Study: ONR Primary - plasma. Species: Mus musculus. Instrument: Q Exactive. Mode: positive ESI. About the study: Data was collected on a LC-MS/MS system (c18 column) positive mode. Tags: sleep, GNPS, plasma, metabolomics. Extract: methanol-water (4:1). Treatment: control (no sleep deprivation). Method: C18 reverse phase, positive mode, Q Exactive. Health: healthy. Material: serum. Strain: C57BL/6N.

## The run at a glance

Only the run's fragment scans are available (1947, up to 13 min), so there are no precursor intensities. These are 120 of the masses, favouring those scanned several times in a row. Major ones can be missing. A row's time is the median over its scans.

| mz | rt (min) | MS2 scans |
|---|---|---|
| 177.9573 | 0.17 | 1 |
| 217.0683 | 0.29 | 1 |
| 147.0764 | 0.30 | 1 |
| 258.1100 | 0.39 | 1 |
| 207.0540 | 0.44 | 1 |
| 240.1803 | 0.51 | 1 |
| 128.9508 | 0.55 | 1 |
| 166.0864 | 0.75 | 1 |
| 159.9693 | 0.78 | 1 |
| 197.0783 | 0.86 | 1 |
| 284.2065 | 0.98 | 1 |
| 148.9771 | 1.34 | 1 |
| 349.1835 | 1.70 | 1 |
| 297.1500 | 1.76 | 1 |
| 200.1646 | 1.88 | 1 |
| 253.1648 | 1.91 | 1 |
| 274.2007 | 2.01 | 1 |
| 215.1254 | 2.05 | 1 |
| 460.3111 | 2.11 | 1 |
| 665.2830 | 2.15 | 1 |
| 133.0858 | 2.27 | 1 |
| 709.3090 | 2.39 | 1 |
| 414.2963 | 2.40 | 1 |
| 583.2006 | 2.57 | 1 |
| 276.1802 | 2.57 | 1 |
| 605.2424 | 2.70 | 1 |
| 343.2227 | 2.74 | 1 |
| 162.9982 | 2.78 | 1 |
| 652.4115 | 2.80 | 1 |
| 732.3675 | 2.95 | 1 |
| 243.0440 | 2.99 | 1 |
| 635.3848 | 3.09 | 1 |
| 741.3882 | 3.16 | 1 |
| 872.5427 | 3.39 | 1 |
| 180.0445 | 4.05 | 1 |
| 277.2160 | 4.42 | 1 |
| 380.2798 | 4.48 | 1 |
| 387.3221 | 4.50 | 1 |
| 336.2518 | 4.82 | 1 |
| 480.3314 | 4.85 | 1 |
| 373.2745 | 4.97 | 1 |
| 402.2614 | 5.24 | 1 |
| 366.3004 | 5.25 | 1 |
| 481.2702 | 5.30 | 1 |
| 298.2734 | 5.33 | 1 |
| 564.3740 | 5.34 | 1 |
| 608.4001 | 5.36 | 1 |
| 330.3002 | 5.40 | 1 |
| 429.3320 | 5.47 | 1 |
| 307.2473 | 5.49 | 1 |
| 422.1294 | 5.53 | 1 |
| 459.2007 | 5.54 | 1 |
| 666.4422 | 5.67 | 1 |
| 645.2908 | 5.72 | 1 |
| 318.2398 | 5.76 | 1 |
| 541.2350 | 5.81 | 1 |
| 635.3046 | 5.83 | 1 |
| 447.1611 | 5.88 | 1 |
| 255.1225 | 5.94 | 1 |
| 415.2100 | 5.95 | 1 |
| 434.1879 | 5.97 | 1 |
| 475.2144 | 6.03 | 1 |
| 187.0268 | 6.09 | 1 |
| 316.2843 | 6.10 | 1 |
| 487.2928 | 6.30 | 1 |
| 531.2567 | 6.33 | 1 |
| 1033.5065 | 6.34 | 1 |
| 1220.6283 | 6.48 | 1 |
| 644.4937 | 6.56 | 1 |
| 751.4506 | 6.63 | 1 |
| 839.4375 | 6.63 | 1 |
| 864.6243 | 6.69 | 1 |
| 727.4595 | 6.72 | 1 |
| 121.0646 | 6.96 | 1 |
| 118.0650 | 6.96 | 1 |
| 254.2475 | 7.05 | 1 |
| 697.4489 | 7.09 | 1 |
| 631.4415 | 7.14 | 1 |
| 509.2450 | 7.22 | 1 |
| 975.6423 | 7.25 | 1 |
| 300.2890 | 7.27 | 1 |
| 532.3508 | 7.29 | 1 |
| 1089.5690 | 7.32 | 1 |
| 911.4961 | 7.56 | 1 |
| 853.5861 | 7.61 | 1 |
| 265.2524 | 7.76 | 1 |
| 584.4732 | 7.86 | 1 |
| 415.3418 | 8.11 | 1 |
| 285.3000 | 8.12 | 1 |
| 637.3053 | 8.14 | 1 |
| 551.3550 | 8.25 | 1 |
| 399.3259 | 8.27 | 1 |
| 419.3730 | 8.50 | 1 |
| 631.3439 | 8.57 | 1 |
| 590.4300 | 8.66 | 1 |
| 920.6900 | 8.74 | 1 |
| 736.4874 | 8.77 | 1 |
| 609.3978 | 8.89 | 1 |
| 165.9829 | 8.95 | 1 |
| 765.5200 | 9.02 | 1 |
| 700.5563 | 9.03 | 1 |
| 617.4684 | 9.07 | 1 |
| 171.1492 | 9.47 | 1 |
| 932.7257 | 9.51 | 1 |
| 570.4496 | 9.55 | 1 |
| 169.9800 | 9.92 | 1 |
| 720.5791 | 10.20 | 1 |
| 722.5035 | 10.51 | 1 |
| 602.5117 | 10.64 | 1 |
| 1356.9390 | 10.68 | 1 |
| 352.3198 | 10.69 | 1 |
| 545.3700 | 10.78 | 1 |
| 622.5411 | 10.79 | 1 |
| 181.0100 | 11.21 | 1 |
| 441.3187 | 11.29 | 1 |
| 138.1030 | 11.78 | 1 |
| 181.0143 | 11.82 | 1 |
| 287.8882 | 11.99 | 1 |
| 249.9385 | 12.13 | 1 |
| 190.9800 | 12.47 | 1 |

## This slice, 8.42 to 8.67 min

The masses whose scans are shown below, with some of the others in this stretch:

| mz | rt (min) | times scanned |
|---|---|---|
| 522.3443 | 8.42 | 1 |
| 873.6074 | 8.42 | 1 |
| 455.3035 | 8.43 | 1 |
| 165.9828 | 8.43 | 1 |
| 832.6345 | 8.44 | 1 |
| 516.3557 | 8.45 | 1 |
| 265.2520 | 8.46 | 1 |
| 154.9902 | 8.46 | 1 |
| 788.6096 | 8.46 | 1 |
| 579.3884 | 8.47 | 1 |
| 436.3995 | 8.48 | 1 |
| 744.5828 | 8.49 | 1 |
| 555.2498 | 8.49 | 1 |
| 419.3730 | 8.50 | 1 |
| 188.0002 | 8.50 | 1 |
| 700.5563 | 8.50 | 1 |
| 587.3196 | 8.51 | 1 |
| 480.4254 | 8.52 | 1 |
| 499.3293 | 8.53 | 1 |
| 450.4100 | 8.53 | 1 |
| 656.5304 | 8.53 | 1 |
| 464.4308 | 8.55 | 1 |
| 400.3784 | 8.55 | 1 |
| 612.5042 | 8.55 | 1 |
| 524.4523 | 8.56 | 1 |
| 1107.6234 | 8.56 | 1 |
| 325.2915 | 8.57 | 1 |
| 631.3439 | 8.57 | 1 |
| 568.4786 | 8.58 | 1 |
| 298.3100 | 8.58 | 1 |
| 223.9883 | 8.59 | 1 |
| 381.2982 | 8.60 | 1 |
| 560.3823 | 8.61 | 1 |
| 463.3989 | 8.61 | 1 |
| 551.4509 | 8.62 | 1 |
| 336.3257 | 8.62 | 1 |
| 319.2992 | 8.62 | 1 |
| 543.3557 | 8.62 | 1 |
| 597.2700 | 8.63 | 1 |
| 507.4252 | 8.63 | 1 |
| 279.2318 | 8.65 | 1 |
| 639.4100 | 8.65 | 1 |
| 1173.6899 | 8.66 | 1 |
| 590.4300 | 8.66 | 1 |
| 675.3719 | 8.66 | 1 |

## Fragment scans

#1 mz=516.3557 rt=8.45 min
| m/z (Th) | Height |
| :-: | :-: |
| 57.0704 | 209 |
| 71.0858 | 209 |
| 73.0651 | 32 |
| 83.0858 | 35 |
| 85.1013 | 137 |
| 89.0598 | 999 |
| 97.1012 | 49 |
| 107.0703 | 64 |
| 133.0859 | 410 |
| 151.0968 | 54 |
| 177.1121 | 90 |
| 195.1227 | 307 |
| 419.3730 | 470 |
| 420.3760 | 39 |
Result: Tentatively CCCCCCCCCCCCCCCCOCCOCCOCCOCCOS(=O)(=O)O or a related isomer (C24H50O8S, [M+NH4]+). Confidence 0.58. Likely class: Organic sulfuric acids and derivatives.
Peak formulas, by exact mass: 419.3730 C24H51O5+ (loss of H3NO3S) | 195.1227 C8H19O5+ | 177.1121 C8H17O4+ | 151.0968 C6H15O4+ | 107.0703 C4H11O3+ | 97.1012 C7H13+ | 89.0598 C4H9O2+ | 85.1013 C6H13+ | 71.0858 C5H11+ | 57.0704 C4H9+

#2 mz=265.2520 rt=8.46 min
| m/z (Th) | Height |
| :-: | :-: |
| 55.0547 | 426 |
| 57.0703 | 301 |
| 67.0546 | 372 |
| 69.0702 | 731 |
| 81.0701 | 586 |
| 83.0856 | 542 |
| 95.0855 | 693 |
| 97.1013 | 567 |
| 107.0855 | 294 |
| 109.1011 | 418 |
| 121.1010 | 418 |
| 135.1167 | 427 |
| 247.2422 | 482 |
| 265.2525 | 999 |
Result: Composition C18H33O+; not identified further. Confidence 1.00. Likely class: Fatty Acyls.
Peak formulas, by exact mass: 265.2525 C18H33O+ precursor | 247.2422 C18H31+ (loss of H2O) | 135.1167 C10H15+ | 121.1010 C9H13+ | 109.1011 C8H13+ | 107.0855 C8H11+ | 97.1013 C7H13+ | 95.0855 C7H11+ | 83.0856 C6H11+ | 81.0701 C6H9+ | 69.0702 C5H9+ | 67.0546 C5H7+ | 57.0703 C4H9+ | 55.0547 C4H7+

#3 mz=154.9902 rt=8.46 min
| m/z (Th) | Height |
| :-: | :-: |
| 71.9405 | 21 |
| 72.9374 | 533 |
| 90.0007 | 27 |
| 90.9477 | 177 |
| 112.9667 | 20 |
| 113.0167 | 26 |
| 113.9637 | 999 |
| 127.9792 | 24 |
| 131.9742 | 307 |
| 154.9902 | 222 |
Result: Reads as inorganic or metal-containing ion. Confidence 0.80.

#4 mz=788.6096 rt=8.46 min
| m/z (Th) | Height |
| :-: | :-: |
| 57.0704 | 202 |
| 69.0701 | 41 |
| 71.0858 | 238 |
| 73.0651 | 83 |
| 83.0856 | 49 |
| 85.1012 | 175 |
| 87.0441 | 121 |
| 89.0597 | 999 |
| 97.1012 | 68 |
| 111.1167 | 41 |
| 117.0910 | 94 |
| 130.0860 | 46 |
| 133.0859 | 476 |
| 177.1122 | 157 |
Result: Likely formula C40H82O13 ([M+NH4]+, ion C40H86NO13+). Confidence 0.99.
Peak formulas, by exact mass: 177.1122 C8H17O4+ | 117.0910 C6H13O2+ | 111.1167 C8H15+ | 97.1012 C7H13+ | 89.0597 C4H9O2+ | 87.0441 C4H7O2+ | 85.1012 C6H13+ | 83.0856 C6H11+ | 73.0651 C4H9O+ | 71.0858 C5H11+ | 69.0701 C5H9+ | 57.0704 C4H9+

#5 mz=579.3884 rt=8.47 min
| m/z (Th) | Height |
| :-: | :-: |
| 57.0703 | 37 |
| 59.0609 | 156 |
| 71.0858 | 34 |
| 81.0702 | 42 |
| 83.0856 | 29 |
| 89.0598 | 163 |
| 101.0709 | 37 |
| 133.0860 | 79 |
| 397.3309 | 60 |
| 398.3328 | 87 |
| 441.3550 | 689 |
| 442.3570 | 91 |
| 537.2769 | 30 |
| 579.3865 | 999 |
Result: Ion formula probably C33H55O8+. A better scan would help confirm this.

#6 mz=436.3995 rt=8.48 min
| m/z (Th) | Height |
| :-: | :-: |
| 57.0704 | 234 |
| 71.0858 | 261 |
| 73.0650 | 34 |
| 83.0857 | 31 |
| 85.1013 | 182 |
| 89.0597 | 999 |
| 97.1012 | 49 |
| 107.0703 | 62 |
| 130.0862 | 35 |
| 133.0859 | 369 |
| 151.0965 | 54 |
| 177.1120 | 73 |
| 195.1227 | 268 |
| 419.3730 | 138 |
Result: Likely 2-[2-[2-(2-hexadecoxyethoxy)ethoxy]ethoxy]ethanol, CCCCCCCCCCCCCCCCOCCOCCOCCOCCO or a close isomer (C24H50O5, [M+NH4]+). Confidence 0.71. Likely class: Organooxygen compounds.
Peak formulas, by exact mass: 419.3730 C24H51O5+ (loss of NH3) | 195.1227 C8H19O5+ | 151.0965 C6H15O4+ | 107.0703 C4H11O3+ | 97.1012 C7H13+ | 85.1013 C6H13+ | 71.0858 C5H11+ | 57.0704 C4H9+

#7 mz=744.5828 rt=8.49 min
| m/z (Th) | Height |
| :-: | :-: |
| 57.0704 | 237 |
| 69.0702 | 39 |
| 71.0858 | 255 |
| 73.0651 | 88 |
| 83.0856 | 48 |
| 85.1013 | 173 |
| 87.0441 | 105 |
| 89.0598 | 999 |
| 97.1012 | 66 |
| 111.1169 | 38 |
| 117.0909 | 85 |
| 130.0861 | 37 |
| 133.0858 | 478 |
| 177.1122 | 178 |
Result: Tentatively CCCCCCCCCCCCCCCCOCCOCCOCCOCCOCCOCCOCCOCCOCCOCCOCCO or a related isomer (C38H78O12, [M+NH4]+). Confidence 0.52. Likely class: Organooxygen compounds.
Possible structures for C38H78O12 [M+NH4]+ (probability): CCCCCCCCCCCCCCCCOCCOCCOCCOCCOCCOCCOCCOCCOCCOCCOCCO 0.35 | other 0.65
Peak formulas, by exact mass: 177.1122 C8H17O4+ | 117.0909 C6H13O2+ | 97.1012 C7H13+ | 89.0598 C4H9O2+ | 87.0441 C4H7O2+ | 85.1013 C6H13+ | 83.0856 C6H11+ | 73.0651 C4H9O+ | 71.0858 C5H11+ | 57.0704 C4H9+

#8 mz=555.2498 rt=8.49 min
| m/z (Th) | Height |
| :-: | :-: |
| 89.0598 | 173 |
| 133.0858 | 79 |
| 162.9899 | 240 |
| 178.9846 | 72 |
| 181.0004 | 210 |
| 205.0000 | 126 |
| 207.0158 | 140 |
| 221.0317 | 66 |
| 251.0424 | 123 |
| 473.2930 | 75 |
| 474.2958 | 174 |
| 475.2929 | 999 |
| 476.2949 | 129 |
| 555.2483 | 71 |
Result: Precursor loses SO3 to 475.2929. By mass alone: 89.0598 C4H9O2+. Often a marker: 89.0598 (polyethylene glycol unit); isomers are possible. Formula: undetermined. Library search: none.

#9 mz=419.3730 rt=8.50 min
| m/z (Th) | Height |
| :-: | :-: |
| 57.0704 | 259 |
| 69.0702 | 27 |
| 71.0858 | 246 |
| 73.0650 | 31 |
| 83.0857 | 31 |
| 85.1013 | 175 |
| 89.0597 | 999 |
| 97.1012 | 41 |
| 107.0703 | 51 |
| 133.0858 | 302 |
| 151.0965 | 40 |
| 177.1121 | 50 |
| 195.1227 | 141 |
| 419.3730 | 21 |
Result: Elutes with scan 6, and together they fit one molecule, C24H50O5, as [M+NH4]+ there and [M+H]+ here. That would make the ion C24H51O5+.
Peak formulas, by exact mass: 419.3730 C24H51O5+ precursor | 195.1227 C8H19O5+ | 107.0703 C4H11O3+ | 97.1012 C7H13+ | 85.1013 C6H13+ | 71.0858 C5H11+ | 57.0704 C4H9+

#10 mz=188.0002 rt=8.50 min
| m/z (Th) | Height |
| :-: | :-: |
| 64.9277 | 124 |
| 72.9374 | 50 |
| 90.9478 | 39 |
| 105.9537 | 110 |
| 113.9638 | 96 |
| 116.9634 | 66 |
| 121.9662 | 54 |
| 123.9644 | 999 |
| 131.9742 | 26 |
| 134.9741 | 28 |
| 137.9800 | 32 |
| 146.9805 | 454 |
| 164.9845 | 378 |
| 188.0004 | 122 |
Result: Reads as inorganic or metal-containing ion. Confidence 0.80.

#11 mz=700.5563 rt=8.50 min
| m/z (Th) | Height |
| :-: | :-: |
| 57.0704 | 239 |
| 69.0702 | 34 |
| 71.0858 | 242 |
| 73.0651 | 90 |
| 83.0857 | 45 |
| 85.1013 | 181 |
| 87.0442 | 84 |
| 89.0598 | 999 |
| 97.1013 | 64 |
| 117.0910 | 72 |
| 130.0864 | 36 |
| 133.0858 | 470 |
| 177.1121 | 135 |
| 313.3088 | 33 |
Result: Tentatively CCCCCCCCCCCCCCCCOCCOCCOCCOCCOCCOCCOCCOCCOCCOCCO or a related isomer (C36H74O11, [M+NH4]+). Confidence 0.51. Likely class: Organooxygen compounds.
Peak formulas, by exact mass: 177.1121 C8H17O4+ | 117.0910 C6H13O2+ | 97.1013 C7H13+ | 89.0598 C4H9O2+ | 87.0442 C4H7O2+ | 85.1013 C6H13+ | 83.0857 C6H11+ | 73.0651 C4H9O+ | 71.0858 C5H11+ | 57.0704 C4H9+

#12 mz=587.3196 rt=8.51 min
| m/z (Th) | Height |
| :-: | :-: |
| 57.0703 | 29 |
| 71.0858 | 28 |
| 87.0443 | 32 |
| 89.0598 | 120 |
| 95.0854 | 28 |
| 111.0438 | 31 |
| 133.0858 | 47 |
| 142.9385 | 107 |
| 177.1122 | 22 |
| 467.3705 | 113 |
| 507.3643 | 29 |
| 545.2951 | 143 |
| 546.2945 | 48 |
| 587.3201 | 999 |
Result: Ion formula probably C29H43N6O7+. This spectrum alone may not be enough to confirm it. Confidence 0.58.
Peak formulas, by exact mass: 587.3201 C29H43N6O7+ precursor | 546.2945 C27H40N5O7+ (loss of C2H3N) | 545.2951 C28H41N4O7+ (loss of CH2N2) | 111.0438 C6H7O2+ | 95.0854 C7H11+ | 87.0443 C4H7O2+ | 71.0858 C5H11+ | 57.0703 C4H9+

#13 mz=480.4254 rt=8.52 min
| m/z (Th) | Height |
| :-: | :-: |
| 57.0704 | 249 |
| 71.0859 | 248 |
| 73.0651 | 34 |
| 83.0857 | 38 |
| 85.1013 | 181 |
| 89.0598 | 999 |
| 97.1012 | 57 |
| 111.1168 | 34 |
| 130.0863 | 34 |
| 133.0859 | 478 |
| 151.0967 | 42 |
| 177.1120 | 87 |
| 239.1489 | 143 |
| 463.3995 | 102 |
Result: Likely formula C26H54O6 ([M+NH4]+, ion C26H58NO6+). Confidence 0.99. Likely class: Organooxygen compounds.
Possible structures for C26H54O6 [M+NH4]+ (probability): 2-[2-[2-[2-(2-hexadecoxyethoxy)ethoxy]ethoxy]ethoxy]ethanol, CCCCCCCCCCCCCCCCOCCOCCOCCOCCOCCO 0.48 | other 0.52
Peak formulas, by exact mass: 463.3995 C26H55O6+ (loss of NH3) | 239.1489 C10H23O6+ | 151.0967 C6H15O4+ | 97.1012 C7H13+ | 85.1013 C6H13+ | 71.0859 C5H11+ | 57.0704 C4H9+

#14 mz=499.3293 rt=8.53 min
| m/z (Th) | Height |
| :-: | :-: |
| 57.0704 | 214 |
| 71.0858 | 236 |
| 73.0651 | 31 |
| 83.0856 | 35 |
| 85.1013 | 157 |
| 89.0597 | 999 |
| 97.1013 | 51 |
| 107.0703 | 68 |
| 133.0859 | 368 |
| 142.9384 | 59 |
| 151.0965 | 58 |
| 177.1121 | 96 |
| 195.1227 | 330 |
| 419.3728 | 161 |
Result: Elutes with scan 1, and the two masses fit one molecule, C24H50O8S, as [M+NH4]+ there and [M+H]+ here. Tentatively CCCCCCCCCCCCCCCCOCCOCCOCCOCCOS(=O)(=O)O or a related isomer (C24H50O8S, [M+H]+). Confidence 0.53. Likely class: Organic sulfuric acids and derivatives.
Peak formulas, by exact mass: 419.3728 C24H51O5+ (loss of SO3) | 195.1227 C8H19O5+ | 177.1121 C8H17O4+ | 151.0965 C6H15O4+ | 107.0703 C4H11O3+ | 97.1013 C7H13+ | 89.0597 C4H9O2+ | 85.1013 C6H13+ | 71.0858 C5H11+ | 57.0704 C4H9+

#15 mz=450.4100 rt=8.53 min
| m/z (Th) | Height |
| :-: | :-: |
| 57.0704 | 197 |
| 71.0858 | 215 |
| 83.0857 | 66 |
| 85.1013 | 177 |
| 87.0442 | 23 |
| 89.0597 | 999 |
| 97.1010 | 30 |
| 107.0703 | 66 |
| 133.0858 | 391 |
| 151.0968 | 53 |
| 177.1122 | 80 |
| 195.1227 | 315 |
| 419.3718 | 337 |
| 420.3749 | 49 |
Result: By mass alone: 151.0968 C6H15O4+, 107.0703 C4H11O3+, 89.0597 C4H9O2+, 85.1013 C6H13+, 83.0857 C6H11+, 71.0858 C5H11+, 57.0704 C4H9+. Often a marker: 89.0597 (polyethylene glycol unit); isomers are possible. Formula: undetermined. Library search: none.

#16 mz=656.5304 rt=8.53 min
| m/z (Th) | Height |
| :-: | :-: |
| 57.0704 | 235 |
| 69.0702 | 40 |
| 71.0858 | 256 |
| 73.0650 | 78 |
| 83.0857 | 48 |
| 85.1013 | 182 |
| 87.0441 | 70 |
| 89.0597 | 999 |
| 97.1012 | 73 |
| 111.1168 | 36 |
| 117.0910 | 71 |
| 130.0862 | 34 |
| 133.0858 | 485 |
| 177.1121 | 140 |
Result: Likely CCCCCCCCCCCCCCCCOCCOCCOCCOCCOCCOCCOCCOCCOCCO or a close isomer (C34H70O10, [M+NH4]+). Confidence 0.71.
Peak formulas, by exact mass: 117.0910 C6H13O2+ | 97.1012 C7H13+ | 87.0441 C4H7O2+ | 85.1013 C6H13+ | 83.0857 C6H11+ | 73.0650 C4H9O+ | 71.0858 C5H11+ | 57.0704 C4H9+

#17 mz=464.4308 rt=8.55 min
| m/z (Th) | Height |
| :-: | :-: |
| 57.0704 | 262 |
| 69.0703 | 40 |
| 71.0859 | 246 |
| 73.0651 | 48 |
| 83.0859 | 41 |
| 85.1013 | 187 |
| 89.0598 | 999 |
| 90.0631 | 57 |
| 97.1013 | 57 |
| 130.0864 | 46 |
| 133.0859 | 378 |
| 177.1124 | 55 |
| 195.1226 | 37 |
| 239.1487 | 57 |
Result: Likely formula C26H54O5 ([M+NH4]+, ion C26H58NO5+). Confidence 0.93. Likely class: Organooxygen compounds.
Possible structures for C26H54O5 [M+NH4]+ (probability): CCCCCCCCCCCCCCOCCOCCOCCOCCOCCCC (in silico) 0.20 | other 0.80
Peak formulas, by exact mass: 97.1013 C7H13+ | 85.1013 C6H13+ | 83.0859 C6H11+ | 73.0651 C4H9O+ | 71.0859 C5H11+ | 69.0703 C5H9+ | 57.0704 C4H9+

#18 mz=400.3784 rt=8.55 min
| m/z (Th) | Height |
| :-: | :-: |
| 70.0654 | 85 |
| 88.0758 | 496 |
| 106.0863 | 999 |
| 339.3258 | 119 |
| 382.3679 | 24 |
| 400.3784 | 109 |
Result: Tentatively N,N-bis(2-hydroxyethyl)icosanamide, CCCCCCCCCCCCCCCCCCCC(=O)N(CCO)CCO or a related isomer (C24H49NO3, [M+H]+). Confidence 0.50. Likely class: Fatty Acyls.
Peak formulas, by exact mass: 400.3784 C24H50NO3+ precursor | 339.3258 C22H43O2+ (loss of C2H7NO) | 106.0863 C4H12NO2+ | 88.0758 C4H10NO+ | 70.0654 C4H8N+

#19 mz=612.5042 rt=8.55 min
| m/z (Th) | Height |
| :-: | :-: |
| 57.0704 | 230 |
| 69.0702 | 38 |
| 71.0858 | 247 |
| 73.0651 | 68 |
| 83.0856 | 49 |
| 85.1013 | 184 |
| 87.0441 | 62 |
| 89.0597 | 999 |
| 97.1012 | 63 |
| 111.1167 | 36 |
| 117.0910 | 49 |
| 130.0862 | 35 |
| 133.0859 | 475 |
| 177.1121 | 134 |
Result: Tentatively CCCCCCCCCCCCCCCCOCCOCCOCCOCCOCCOCCOCCOCCO or a related isomer (C32H66O9, [M+NH4]+). Confidence 0.70.
Peak formulas, by exact mass: 117.0910 C6H13O2+ | 97.1012 C7H13+ | 87.0441 C4H7O2+ | 85.1013 C6H13+ | 83.0856 C6H11+ | 73.0651 C4H9O+ | 71.0858 C5H11+ | 57.0704 C4H9+

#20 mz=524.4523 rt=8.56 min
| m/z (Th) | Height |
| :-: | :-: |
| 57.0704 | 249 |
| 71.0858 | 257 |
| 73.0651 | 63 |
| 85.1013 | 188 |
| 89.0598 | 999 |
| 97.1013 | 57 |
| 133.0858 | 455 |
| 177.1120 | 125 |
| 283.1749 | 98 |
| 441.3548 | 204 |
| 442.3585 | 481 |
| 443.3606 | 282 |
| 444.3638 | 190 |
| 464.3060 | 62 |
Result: Likely formula C28H58O7 ([M+NH4]+, ion C28H62NO7+). Confidence 0.94.
Possible structures for C28H58O7 [M+NH4]+ (probability): CCCCCCCCCCCCCCCCOCCOCCOCCOCCOCCOCCO 0.49 | other 0.51
Peak formulas, by exact mass: 283.1749 C12H27O7+ | 97.1013 C7H13+ | 85.1013 C6H13+ | 73.0651 C4H9O+ | 71.0858 C5H11+ | 57.0704 C4H9+

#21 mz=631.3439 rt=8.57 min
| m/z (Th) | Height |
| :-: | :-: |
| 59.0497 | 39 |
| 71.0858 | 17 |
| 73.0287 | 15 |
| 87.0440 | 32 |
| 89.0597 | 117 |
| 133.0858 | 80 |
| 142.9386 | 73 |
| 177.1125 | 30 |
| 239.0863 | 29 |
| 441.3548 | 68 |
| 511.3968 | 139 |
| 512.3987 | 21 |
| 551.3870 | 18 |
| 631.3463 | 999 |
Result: Precursor loses SO3 to 551.3870. By mass alone: 89.0597 C4H9O2+, 87.0440 C4H7O2+, 73.0287 C3H5O2+, 71.0858 C5H11+, 59.0497 C3H7O+. Often a marker: 89.0597 (polyethylene glycol unit); isomers are possible. Formula: undetermined. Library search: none.

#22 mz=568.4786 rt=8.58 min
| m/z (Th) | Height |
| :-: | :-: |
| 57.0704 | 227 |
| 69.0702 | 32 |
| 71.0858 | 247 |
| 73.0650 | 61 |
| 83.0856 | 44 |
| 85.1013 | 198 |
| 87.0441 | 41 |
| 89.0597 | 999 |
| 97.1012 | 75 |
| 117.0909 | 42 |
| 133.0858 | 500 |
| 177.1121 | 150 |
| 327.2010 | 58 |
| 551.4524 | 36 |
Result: Tentatively CCCCCCCCCCCCCCCCOCCOCCOCCOCCOCCOCCOCCO or a related isomer (C30H62O8, [M+NH4]+). Confidence 0.66. Likely class: Organooxygen compounds.
Peak formulas, by exact mass: 327.2010 C14H31O8+ | 117.0909 C6H13O2+ | 97.1012 C7H13+ | 87.0441 C4H7O2+ | 85.1013 C6H13+ | 83.0856 C6H11+ | 73.0650 C4H9O+ | 71.0858 C5H11+ | 57.0704 C4H9+

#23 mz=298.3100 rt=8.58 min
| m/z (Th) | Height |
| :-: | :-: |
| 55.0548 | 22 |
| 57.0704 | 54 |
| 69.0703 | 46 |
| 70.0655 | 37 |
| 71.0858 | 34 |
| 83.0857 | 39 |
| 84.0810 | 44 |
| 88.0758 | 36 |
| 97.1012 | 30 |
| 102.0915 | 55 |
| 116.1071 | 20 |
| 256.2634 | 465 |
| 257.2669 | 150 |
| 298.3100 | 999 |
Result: Likely formula C19H39NO ([M+H]+, ion C19H40NO+). Confidence 0.92.
Peak formulas, by exact mass: 298.3100 C19H40NO+ precursor | 256.2634 C16H34NO+ (loss of C3H6) | 116.1071 C6H14NO+ | 102.0915 C5H12NO+ | 97.1012 C7H13+ | 88.0758 C4H10NO+ | 84.0810 C5H10N+ | 83.0857 C6H11+ | 71.0858 C5H11+ | 70.0655 C4H8N+ | 69.0703 C5H9+ | 57.0704 C4H9+ | 55.0548 C4H7+

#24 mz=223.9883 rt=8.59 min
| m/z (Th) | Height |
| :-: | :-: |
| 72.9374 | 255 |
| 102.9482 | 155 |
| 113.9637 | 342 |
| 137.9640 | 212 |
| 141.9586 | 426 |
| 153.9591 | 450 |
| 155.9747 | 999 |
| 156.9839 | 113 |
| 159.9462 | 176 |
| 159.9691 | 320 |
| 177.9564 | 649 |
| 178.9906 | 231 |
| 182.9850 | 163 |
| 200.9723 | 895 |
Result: Reads as inorganic or metal-containing ion. Confidence 0.80.

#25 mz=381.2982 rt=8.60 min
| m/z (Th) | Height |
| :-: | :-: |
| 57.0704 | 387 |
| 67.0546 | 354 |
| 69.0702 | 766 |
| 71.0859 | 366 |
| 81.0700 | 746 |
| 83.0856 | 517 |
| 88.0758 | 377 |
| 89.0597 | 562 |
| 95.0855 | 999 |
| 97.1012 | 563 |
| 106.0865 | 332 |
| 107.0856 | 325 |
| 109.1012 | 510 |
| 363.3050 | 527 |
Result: Ion formula probably C23H41O4+.
Peak formulas, by exact mass: 109.1012 C8H13+ | 107.0856 C8H11+ | 97.1012 C7H13+ | 95.0855 C7H11+ | 83.0856 C6H11+ | 81.0700 C6H9+ | 71.0859 C5H11+ | 69.0702 C5H9+ | 67.0546 C5H7+ | 57.0704 C4H9+

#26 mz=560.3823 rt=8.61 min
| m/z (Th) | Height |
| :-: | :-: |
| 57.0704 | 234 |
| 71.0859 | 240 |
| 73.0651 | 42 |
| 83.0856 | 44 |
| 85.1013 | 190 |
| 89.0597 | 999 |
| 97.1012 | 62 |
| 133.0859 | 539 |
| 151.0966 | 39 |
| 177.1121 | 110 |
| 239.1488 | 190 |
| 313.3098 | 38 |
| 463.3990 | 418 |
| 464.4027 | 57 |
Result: Tentatively CCCCCCCCCCCCCCCCOCCOCCOCCOCCOCCOS(=O)(=O)O or a related isomer (C26H54O9S, [M+NH4]+). Confidence 0.52.
Peak formulas, by exact mass: 463.3990 C26H55O6+ (loss of H3NO3S) | 239.1488 C10H23O6+ | 177.1121 C8H17O4+ | 97.1012 C7H13+ | 89.0597 C4H9O2+ | 85.1013 C6H13+ | 83.0856 C6H11+ | 73.0651 C4H9O+ | 71.0859 C5H11+ | 57.0704 C4H9+

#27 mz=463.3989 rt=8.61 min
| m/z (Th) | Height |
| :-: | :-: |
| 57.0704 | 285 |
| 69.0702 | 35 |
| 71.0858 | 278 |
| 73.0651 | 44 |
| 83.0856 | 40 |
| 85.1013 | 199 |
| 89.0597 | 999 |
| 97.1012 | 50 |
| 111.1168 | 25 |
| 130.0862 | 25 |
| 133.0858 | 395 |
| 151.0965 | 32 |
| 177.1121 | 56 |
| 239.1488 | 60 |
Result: Composition C26H55O6+; not identified further. Confidence 1.00. Likely class: Organooxygen compounds.
Peak formulas, by exact mass: 239.1488 C10H23O6+ | 97.1012 C7H13+ | 85.1013 C6H13+ | 83.0856 C6H11+ | 73.0651 C4H9O+ | 71.0858 C5H11+ | 57.0704 C4H9+

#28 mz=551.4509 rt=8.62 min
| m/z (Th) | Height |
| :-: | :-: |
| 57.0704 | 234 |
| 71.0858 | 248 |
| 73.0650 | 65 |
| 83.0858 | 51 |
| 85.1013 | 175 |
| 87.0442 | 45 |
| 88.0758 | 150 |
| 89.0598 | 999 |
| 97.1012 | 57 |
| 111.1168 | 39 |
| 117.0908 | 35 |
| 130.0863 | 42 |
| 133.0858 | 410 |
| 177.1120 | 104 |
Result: Appears at about the same time as scan 22, and the two masses fit one molecule, C30H62O8, as [M+NH4]+ there and [M+H]+ here. So this ion is probably C30H63O8+.
Peak formulas, by exact mass: 97.1012 C7H13+ | 87.0442 C4H7O2+ | 85.1013 C6H13+ | 83.0858 C6H11+ | 73.0650 C4H9O+ | 71.0858 C5H11+ | 57.0704 C4H9+

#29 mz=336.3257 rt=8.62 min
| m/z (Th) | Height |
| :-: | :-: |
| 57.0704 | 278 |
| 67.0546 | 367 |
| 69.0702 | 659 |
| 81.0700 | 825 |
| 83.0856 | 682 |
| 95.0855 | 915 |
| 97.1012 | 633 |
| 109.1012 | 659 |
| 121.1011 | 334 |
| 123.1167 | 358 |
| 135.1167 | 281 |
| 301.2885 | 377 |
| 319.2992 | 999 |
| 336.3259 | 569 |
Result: Likely formula C22H41NO ([M+H]+, ion C22H42NO+). Confidence 0.93.
Peak formulas, by exact mass: 336.3259 C22H42NO+ precursor | 319.2992 C22H39O+ (loss of NH3) | 301.2885 C22H37+ (loss of H2O + NH3) | 135.1167 C10H15+ | 123.1167 C9H15+ | 121.1011 C9H13+ | 109.1012 C8H13+ | 97.1012 C7H13+ | 95.0855 C7H11+ | 83.0856 C6H11+ | 81.0700 C6H9+ | 69.0702 C5H9+ | 67.0546 C5H7+ | 57.0704 C4H9+

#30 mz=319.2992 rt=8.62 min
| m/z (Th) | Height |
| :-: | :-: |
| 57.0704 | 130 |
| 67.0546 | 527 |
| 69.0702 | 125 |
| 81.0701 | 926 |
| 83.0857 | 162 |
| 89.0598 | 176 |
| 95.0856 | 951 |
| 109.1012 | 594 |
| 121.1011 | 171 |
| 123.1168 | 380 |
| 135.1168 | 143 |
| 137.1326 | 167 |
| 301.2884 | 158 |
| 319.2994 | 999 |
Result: Appears at about the same time as scan 29, and the two masses fit one molecule, C22H41NO, as [M+H]+ there and [M+H-NH3]+ here. The ion is then C22H39O+.
Peak formulas, by exact mass: 319.2994 C22H39O+ precursor | 301.2884 C22H37+ (loss of H2O) | 137.1326 C10H17+ | 135.1168 C10H15+ | 123.1168 C9H15+ | 121.1011 C9H13+ | 109.1012 C8H13+ | 95.0856 C7H11+ | 83.0857 C6H11+ | 81.0701 C6H9+ | 69.0702 C5H9+ | 67.0546 C5H7+ | 57.0704 C4H9+

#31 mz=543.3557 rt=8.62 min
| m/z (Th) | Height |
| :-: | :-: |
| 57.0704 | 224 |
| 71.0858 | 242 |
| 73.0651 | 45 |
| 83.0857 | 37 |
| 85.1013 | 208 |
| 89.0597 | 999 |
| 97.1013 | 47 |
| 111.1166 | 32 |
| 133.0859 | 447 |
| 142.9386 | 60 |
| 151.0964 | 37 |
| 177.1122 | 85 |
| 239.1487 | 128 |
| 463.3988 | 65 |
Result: Elutes with scan 26, and the two masses fit one molecule, C26H54O9S, as [M+NH4]+ there and [M+H]+ here. The ion is then C26H55O9S+.
Peak formulas, by exact mass: 463.3988 C26H55O6+ (loss of SO3) | 239.1487 C10H23O6+ | 177.1122 C8H17O4+ | 97.1013 C7H13+ | 89.0597 C4H9O2+ | 85.1013 C6H13+ | 73.0651 C4H9O+ | 71.0858 C5H11+ | 57.0704 C4H9+

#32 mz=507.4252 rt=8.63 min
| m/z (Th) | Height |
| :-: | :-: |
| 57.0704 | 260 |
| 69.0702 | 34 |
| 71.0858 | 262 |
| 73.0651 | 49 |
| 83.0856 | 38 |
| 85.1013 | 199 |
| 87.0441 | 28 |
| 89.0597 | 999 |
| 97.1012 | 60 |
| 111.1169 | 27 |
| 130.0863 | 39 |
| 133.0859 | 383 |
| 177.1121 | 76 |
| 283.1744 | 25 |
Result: Appears at about the same time as scan 20, and the two masses fit one molecule, C28H58O7, as [M+NH4]+ there and [M+H]+ here. The ion is then C28H59O7+.
Peak formulas, by exact mass: 97.1012 C7H13+ | 85.1013 C6H13+ | 73.0651 C4H9O+ | 71.0858 C5H11+ | 57.0704 C4H9+

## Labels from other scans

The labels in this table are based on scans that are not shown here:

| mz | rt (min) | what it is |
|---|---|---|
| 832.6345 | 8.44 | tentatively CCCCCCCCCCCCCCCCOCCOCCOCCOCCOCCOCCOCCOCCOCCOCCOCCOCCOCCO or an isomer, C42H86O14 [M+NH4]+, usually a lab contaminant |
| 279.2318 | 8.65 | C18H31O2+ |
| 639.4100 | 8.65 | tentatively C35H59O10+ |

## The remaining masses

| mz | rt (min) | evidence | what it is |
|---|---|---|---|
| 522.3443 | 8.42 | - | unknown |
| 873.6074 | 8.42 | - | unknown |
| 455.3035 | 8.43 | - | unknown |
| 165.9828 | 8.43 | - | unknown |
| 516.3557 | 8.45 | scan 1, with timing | probably [M+NH4]+ of the molecule that gives 499.3293 (tentatively CCCCCCCCCCCCCCCCOCCOCCOCCOCCOS(=O)(=O)O or an isomer), usually a lab contaminant |
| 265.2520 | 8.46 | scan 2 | C18H33O+ |
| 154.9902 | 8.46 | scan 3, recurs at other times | probably an inorganic or metal-containing ion (perhaps background, or a peak's tail) |
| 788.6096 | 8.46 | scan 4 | probably C40H82O13 [M+NH4]+, in a PEG-type series, so probably a contaminant |
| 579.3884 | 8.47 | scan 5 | tentatively C33H55O8+ |
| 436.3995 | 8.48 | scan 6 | likely 2-[2-[2-(2-hexadecoxyethoxy)ethoxy]ethoxy]ethanol or an isomer, C24H50O5 [M+NH4]+, usually a lab contaminant |
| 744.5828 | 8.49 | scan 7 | tentatively CCCCCCCCCCCCCCCCOCCOCCOCCOCCOCCOCCOCCOCCOCCOCCOCCO or an isomer, C38H78O12 [M+NH4]+, usually a lab contaminant |
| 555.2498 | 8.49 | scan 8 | unknown |
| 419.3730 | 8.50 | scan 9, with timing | probably [M+H]+ of the molecule that gives 436.3995 (C24H50O5), usually a lab contaminant |
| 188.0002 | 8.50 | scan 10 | probably an inorganic or metal-containing ion |
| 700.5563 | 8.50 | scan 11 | tentatively CCCCCCCCCCCCCCCCOCCOCCOCCOCCOCCOCCOCCOCCOCCOCCO or an isomer, C36H74O11 [M+NH4]+, usually a lab contaminant |
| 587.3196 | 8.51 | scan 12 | tentatively C29H43N6O7+ |
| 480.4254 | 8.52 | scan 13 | probably C26H54O6 [M+NH4]+, in a PEG-type series, so probably a contaminant |
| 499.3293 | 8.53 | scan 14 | tentatively CCCCCCCCCCCCCCCCOCCOCCOCCOCCOS(=O)(=O)O or an isomer, C24H50O8S [M+H]+, usually a lab contaminant |
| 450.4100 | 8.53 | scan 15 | unknown |
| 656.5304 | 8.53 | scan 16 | likely CCCCCCCCCCCCCCCCOCCOCCOCCOCCOCCOCCOCCOCCOCCO or an isomer, C34H70O10 [M+NH4]+, usually a lab contaminant |
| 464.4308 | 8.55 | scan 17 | probably C26H54O5 [M+NH4]+ |
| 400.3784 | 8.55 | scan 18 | tentatively N,N-bis(2-hydroxyethyl)icosanamide or an isomer, C24H49NO3 [M+H]+, usually a lab contaminant |
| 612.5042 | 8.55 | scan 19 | tentatively CCCCCCCCCCCCCCCCOCCOCCOCCOCCOCCOCCOCCOCCO or an isomer, C32H66O9 [M+NH4]+, usually a lab contaminant |
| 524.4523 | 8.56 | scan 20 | probably C28H58O7 [M+NH4]+, in a PEG-type series, so probably a contaminant |
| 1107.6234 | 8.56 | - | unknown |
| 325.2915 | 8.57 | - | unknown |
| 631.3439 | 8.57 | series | likely an ethoxylated polymer, one of a series with steps of C2H4O |
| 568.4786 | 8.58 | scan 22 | tentatively CCCCCCCCCCCCCCCCOCCOCCOCCOCCOCCOCCOCCO or an isomer, C30H62O8 [M+NH4]+, usually a lab contaminant |
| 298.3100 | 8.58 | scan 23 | probably C19H39NO [M+H]+ |
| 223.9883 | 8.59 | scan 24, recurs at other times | probably an inorganic or metal-containing ion (perhaps background, or a peak's tail) |
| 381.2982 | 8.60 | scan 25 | tentatively C23H41O4+ |
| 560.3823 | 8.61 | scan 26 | tentatively CCCCCCCCCCCCCCCCOCCOCCOCCOCCOCCOS(=O)(=O)O or an isomer, C26H54O9S [M+NH4]+, usually a lab contaminant |
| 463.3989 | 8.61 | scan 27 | C26H55O6+, in a PEG-type series, so probably a contaminant |
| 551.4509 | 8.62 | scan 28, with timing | probably [M+H]+ of the molecule that gives 568.4786 (tentatively CCCCCCCCCCCCCCCCOCCOCCOCCOCCOCCOCCOCCO or an isomer), usually a lab contaminant |
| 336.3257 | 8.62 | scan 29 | probably C22H41NO [M+H]+ |
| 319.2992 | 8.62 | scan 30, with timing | probably [M+H-NH3]+ of the molecule that gives 336.3257 (C22H41NO) |
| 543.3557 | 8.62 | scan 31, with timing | probably [M+H]+ of the molecule that gives 560.3823 (tentatively CCCCCCCCCCCCCCCCOCCOCCOCCOCCOCCOS(=O)(=O)O or an isomer), usually a lab contaminant |
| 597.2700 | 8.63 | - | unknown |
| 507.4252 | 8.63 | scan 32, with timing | probably [M+H]+ of the molecule that gives 524.4523 (C28H58O7), in a PEG-type series, so probably a contaminant |
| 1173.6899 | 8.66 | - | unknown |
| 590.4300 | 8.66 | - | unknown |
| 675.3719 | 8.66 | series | likely an ethoxylated polymer, one of a series with steps of C2H4O |

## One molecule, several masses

- At 8.48 min, 2 masses probably come from one molecule, likely 2-[2-[2-(2-hexadecoxyethoxy)ethoxy]ethoxy]ethanol or an isomer (C24H50O5), usually a lab contaminant: 436.3995 [M+NH4]+ and 419.3730 [M+H]+.
- At 8.53 min, 2 masses probably come from one molecule, tentatively CCCCCCCCCCCCCCCCOCCOCCOCCOCCOS(=O)(=O)O or an isomer (C24H50O8S), usually a lab contaminant: 499.3293 [M+H]+ and 516.3557 [M+NH4]+.
- At 8.56 min, 2 masses probably come from one molecule, C28H58O7, in a PEG-type series, so probably a contaminant: 524.4523 [M+NH4]+ and 507.4252 [M+H]+.
- At 8.58 min, 2 masses probably come from one molecule, tentatively CCCCCCCCCCCCCCCCOCCOCCOCCOCCOCCOCCOCCO or an isomer (C30H62O8), usually a lab contaminant: 568.4786 [M+NH4]+ and 551.4509 [M+H]+.
- At 8.61 min, 2 masses probably come from one molecule, tentatively CCCCCCCCCCCCCCCCOCCOCCOCCOCCOCCOS(=O)(=O)O or an isomer (C26H54O9S), usually a lab contaminant: 560.3823 [M+NH4]+ and 543.3557 [M+H]+.
- At 8.62 min, 2 masses probably come from one molecule, C22H41NO: 336.3257 [M+H]+ and 319.2992 [M+H-NH3]+.